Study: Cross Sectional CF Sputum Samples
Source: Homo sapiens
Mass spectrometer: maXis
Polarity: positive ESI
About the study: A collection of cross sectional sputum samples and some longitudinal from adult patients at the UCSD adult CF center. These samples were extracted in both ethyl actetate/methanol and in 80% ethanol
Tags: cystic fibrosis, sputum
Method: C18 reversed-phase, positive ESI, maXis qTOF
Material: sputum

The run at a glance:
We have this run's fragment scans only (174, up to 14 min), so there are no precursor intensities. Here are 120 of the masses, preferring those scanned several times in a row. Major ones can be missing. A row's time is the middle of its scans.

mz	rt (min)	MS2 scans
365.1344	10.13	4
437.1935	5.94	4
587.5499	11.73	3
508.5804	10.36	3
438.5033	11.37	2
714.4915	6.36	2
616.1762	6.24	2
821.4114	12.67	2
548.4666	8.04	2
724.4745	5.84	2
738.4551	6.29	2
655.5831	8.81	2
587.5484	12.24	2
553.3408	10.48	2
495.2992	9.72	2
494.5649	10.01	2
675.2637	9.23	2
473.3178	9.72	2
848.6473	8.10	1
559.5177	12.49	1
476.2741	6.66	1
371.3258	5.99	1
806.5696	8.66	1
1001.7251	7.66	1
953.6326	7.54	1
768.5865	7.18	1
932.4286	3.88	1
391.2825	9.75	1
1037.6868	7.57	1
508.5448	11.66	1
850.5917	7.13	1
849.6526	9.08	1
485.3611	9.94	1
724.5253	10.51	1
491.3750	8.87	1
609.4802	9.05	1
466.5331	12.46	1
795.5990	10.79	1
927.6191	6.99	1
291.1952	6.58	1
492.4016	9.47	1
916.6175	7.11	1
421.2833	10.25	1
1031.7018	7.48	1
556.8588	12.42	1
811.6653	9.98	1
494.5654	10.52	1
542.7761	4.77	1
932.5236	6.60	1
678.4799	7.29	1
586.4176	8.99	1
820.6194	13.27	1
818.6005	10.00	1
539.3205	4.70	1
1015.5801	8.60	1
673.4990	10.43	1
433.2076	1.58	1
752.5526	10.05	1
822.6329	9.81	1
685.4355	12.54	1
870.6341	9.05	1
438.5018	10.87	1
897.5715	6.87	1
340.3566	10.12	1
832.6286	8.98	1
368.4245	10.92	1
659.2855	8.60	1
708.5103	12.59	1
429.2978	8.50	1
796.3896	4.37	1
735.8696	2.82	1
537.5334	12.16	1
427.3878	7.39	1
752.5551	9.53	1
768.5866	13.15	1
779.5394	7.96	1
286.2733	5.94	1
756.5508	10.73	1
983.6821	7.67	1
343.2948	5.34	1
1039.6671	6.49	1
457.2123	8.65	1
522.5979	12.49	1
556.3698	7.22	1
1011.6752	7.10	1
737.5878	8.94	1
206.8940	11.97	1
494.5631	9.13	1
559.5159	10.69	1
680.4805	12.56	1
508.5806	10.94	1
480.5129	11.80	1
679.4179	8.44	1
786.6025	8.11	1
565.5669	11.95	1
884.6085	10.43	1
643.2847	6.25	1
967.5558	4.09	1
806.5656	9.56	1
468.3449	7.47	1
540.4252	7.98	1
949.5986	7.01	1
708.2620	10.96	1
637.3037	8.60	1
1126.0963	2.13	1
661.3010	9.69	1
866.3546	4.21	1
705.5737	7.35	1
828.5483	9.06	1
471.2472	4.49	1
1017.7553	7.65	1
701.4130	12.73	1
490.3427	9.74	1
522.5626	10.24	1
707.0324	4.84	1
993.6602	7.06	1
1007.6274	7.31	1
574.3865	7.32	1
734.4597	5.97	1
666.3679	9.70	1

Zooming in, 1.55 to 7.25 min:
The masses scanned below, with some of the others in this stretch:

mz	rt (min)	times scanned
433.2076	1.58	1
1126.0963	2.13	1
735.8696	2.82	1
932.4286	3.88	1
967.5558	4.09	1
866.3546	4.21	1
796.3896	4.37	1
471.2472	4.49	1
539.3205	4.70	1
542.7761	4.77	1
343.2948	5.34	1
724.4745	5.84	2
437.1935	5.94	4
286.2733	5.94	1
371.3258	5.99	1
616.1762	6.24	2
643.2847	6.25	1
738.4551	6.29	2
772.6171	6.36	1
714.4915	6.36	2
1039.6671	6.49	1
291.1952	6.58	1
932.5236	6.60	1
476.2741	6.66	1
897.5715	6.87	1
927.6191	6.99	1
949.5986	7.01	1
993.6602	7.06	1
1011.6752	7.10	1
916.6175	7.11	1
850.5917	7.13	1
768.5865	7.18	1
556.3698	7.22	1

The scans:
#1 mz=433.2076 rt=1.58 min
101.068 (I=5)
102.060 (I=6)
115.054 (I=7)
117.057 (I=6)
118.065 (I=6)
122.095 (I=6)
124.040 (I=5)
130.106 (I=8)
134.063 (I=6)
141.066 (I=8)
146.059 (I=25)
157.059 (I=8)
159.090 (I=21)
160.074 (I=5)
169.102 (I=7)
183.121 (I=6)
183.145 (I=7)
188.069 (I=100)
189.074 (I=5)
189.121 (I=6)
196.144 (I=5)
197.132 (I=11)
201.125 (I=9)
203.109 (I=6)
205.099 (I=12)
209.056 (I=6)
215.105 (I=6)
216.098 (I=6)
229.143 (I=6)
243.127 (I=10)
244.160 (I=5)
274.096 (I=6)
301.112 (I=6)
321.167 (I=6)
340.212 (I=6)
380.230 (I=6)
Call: By mass alone: 124.040 C6H6NO2+, 118.065 C8H8N+, 115.054 C9H7+.

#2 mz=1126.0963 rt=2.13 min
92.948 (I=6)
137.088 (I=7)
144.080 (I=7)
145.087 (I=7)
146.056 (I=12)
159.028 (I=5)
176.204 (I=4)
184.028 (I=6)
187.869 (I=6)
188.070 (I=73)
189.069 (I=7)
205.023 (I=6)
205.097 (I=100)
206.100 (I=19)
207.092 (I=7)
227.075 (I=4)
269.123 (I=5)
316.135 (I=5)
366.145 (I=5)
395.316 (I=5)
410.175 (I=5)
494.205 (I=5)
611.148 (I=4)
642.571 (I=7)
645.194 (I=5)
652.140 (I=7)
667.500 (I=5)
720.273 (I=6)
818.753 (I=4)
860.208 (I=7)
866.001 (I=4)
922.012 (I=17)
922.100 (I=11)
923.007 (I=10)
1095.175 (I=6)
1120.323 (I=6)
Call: By mass alone: 145.087 C7H13O3+, 144.080 C10H10N+.

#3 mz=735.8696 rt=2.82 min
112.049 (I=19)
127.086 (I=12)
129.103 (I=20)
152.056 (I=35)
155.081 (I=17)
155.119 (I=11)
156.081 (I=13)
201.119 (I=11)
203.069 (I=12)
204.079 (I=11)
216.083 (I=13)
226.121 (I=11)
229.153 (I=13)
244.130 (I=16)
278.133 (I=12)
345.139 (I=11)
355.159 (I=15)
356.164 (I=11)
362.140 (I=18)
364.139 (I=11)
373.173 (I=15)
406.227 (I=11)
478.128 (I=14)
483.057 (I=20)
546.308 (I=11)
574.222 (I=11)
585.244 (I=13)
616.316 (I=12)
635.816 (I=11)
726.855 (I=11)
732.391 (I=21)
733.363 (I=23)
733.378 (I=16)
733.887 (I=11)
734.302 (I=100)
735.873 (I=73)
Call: By mass alone: 156.081 C11H10N+, 129.103 C6H13N2O+.

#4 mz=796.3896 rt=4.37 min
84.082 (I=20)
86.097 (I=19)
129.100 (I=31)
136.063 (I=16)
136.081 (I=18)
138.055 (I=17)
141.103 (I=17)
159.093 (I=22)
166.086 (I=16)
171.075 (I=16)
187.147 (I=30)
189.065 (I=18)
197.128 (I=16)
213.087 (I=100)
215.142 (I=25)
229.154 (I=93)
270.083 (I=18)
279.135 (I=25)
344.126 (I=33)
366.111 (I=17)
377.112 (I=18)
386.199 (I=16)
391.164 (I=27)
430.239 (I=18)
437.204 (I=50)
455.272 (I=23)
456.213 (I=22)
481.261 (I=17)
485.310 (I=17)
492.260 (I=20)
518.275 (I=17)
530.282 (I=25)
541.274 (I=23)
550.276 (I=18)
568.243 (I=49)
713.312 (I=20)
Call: By mass alone: 141.103 C7H13N2O+, 86.097 C5H12N+. Often a marker: 86.097 (leucine or isoleucine immonium); isomers are possible.

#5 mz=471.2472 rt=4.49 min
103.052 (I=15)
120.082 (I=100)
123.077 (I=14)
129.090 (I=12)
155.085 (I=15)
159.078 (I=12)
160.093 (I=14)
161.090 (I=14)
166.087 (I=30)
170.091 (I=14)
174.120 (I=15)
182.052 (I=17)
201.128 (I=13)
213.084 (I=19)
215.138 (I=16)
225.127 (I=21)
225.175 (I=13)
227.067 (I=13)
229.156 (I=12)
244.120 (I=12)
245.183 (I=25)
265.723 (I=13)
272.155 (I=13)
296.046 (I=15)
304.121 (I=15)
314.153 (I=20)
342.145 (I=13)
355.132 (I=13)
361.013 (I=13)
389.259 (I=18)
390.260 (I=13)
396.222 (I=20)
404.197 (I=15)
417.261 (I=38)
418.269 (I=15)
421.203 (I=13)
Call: By mass alone: 166.087 C9H12NO2+, 120.082 C8H10N+. Often a marker: 120.082 (phenylalanine immonium); isomers are possible.

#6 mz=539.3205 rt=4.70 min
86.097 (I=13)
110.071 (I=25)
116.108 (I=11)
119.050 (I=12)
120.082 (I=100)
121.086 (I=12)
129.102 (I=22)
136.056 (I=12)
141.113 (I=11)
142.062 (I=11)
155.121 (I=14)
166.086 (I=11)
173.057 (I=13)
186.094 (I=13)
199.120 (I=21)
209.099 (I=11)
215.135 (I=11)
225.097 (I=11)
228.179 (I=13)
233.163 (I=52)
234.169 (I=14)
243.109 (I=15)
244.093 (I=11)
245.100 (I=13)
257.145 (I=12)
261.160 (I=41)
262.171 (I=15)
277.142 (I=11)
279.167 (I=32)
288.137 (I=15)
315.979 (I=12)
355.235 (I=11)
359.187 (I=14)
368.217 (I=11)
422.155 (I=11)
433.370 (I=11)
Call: Best ion formula, uncertain: C25H43N6O7+. The call may need more than this one scan.
Annotated peaks:
- m/z 368.217 C18H30N3O5+
- m/z 359.187 C21H27O5+
- m/z 355.235 C17H31N4O4+
- m/z 288.137 C20H18NO+
- m/z 262.171 C20H22+•
- m/z 261.160 C15H21N2O2+
- m/z 257.145 C7H21N4O6+
- m/z 244.093 C9H14N3O5+
- m/z 243.109 C9H15N4O4+
- m/z 199.120 C8H15N4O2+
- m/z 173.057 C7H5N6+
- m/z 166.086 C9H12NO2+
- m/z 142.062 C5H8N3O2+
- m/z 141.113 C6H13N4+
- m/z 129.102 C6H13N2O+
- m/z 120.082 C8H10N+
- m/z 119.050 C8H7O+
- m/z 116.108 C6H14NO+
- m/z 110.071 C5H8N3+
- m/z 86.097 C5H12N+

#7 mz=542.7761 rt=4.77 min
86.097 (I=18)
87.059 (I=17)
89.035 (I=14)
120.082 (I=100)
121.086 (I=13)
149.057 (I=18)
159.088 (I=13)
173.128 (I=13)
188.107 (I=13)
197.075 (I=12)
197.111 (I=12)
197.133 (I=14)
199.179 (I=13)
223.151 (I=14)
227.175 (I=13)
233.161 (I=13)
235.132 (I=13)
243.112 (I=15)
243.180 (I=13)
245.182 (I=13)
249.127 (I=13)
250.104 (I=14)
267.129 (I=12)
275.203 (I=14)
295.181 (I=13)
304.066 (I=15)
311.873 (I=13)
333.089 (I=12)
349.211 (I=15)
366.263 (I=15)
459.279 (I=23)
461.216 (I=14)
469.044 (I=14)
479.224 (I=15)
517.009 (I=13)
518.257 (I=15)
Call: By mass alone: 86.097 C5H12N+. Often a marker: 86.097 (leucine or isoleucine immonium); isomers are possible.

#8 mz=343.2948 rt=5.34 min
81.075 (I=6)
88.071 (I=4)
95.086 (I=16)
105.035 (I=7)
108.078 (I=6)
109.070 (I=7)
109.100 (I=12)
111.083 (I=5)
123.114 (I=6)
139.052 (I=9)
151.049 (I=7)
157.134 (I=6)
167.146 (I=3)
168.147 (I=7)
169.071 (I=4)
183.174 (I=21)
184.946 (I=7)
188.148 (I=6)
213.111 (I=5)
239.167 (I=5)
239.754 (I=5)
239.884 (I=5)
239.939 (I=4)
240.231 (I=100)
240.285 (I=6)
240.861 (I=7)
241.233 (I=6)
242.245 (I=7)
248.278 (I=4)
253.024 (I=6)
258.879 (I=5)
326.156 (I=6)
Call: Composition C19H39N2O3+; not identified further. Class: Carboxylic acids and derivatives.
Annotated peaks:
- m/z 240.231 C15H30NO+
- m/z 183.174 C12H23O+
- m/z 157.134 C8H17N2O+
- m/z 109.100 C8H13+
- m/z 95.086 C7H11+

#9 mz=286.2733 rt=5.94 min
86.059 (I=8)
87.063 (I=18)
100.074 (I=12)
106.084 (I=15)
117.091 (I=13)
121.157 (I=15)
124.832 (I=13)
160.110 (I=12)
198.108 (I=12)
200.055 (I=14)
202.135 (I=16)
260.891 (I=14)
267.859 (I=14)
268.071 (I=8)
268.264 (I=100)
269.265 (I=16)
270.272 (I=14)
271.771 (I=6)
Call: C17H36NO2+; most likely C17H35NO2 as [M+H]+. No structure assigned. Much of the strong signal is not assigned to this ion.

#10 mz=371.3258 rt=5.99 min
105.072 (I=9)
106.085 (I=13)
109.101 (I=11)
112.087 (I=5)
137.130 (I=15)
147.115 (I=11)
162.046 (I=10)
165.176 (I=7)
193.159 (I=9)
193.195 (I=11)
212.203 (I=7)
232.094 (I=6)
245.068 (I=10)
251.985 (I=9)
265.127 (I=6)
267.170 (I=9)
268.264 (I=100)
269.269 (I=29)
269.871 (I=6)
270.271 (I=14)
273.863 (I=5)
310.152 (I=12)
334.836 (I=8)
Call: Best ion formula, uncertain: C21H43N2O3+.
Annotated peaks:
- m/z 268.264 C17H34NO+
- m/z 193.195 C14H25+
- m/z 193.159 C13H21O+
- m/z 109.101 C8H13+

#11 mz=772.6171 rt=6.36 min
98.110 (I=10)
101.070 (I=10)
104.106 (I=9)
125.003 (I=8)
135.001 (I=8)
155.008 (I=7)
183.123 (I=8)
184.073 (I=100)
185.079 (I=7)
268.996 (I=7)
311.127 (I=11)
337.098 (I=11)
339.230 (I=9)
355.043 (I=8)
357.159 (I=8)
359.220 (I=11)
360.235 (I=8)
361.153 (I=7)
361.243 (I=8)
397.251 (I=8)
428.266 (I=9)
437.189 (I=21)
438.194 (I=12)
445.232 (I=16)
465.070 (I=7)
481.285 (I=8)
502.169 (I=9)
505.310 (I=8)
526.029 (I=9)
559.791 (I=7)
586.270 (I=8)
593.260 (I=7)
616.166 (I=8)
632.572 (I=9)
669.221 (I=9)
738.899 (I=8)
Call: Level 3: PC O-36:2 | C44H86NO7P | [M+H]+.
Annotated peaks:
- m/z 632.572 C37H79NO4P+
- m/z 104.106 C5H14NO+

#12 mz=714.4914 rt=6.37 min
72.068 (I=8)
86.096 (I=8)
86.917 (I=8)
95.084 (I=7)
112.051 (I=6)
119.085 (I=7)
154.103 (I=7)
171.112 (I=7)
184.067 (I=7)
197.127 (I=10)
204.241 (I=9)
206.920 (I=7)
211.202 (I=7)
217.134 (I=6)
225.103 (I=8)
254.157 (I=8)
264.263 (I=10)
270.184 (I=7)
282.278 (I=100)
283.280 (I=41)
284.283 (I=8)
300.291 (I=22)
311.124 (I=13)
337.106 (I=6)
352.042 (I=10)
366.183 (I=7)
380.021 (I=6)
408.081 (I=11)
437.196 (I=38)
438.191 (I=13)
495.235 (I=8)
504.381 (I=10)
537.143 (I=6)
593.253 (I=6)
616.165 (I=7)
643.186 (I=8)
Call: By mass alone: 119.085 C9H11+, 86.096 C5H12N+.

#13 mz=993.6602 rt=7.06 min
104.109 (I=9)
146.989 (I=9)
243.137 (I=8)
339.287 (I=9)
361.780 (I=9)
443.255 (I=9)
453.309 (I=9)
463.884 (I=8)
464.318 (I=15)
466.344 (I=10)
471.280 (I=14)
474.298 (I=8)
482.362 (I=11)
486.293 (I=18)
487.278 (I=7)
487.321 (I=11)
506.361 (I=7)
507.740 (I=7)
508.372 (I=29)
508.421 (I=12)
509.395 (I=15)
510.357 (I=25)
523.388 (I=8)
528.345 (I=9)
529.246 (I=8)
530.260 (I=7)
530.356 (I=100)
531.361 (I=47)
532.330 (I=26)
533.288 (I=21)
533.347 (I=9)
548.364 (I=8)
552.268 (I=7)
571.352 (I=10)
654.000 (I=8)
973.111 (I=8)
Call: Best ion formula, uncertain: C54H98KO13+. This ion alone may not settle the call. Much of the strong signal is not assigned to this ion.

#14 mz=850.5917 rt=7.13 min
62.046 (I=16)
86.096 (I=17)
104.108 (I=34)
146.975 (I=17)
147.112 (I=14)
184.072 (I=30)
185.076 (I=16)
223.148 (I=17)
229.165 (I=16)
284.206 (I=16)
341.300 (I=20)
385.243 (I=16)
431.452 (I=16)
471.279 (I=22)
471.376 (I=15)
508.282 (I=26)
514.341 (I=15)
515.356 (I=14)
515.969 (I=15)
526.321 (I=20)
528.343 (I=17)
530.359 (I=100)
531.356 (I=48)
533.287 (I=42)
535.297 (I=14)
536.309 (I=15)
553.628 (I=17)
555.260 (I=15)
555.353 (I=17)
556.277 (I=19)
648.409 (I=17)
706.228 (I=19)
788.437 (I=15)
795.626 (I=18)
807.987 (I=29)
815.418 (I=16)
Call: A weak lead: PC 40:5;O2, C48H86NO10P, [M+H-H2O]+.

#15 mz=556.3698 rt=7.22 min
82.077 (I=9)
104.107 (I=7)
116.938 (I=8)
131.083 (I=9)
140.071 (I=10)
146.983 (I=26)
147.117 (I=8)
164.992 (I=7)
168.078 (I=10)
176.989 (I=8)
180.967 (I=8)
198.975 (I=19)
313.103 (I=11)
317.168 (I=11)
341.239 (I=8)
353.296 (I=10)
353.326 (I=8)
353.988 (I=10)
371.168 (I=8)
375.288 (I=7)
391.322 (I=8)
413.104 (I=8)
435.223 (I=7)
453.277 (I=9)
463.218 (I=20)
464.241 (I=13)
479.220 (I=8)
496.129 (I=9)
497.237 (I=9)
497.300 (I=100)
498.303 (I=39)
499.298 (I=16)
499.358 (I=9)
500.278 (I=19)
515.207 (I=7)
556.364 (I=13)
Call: Best ion formula, uncertain: C28H56NNaO6P+. This scan alone may not settle the call.

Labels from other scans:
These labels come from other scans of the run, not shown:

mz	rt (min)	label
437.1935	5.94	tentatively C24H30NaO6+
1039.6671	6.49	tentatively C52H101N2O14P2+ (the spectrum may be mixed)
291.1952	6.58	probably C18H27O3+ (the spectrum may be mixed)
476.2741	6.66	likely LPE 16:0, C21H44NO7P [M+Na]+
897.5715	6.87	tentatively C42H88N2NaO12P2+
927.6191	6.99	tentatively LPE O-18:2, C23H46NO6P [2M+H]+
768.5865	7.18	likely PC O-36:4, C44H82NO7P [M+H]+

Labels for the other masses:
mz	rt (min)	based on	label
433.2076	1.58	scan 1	unlabelled
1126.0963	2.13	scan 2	unlabelled
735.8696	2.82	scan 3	unlabelled
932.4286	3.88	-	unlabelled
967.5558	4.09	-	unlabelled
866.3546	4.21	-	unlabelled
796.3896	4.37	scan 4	unlabelled
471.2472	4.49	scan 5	unlabelled
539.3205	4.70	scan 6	tentatively C25H43N6O7+
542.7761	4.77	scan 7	unlabelled
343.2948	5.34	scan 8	C19H39N2O3+
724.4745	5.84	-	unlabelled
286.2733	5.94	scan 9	probably C17H35NO2 [M+H]+ (the spectrum may be mixed)
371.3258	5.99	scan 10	tentatively C21H43N2O3+
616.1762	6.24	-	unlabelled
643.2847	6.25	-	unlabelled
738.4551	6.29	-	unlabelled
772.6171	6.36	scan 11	PC O-36:2, C44H86NO7P [M+H]+
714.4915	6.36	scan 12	unlabelled
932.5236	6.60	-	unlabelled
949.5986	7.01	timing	probably [2M+Na]+ of the molecule that gives 927.6191 (tentatively LPE O-18:2)
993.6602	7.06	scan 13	tentatively C54H98KO13+ (the spectrum may be mixed)
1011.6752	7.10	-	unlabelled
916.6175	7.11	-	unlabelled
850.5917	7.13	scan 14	tentatively PC 40:5;O2, C48H86NO10P [M+H-H2O]+
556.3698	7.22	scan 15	tentatively C28H56NNaO6P+

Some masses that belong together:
- At 6.99 min, 2 masses probably come from one molecule, tentatively LPE O-18:2 (C23H46NO6P): 927.6191 [2M+H]+ and 949.5986 [2M+Na]+.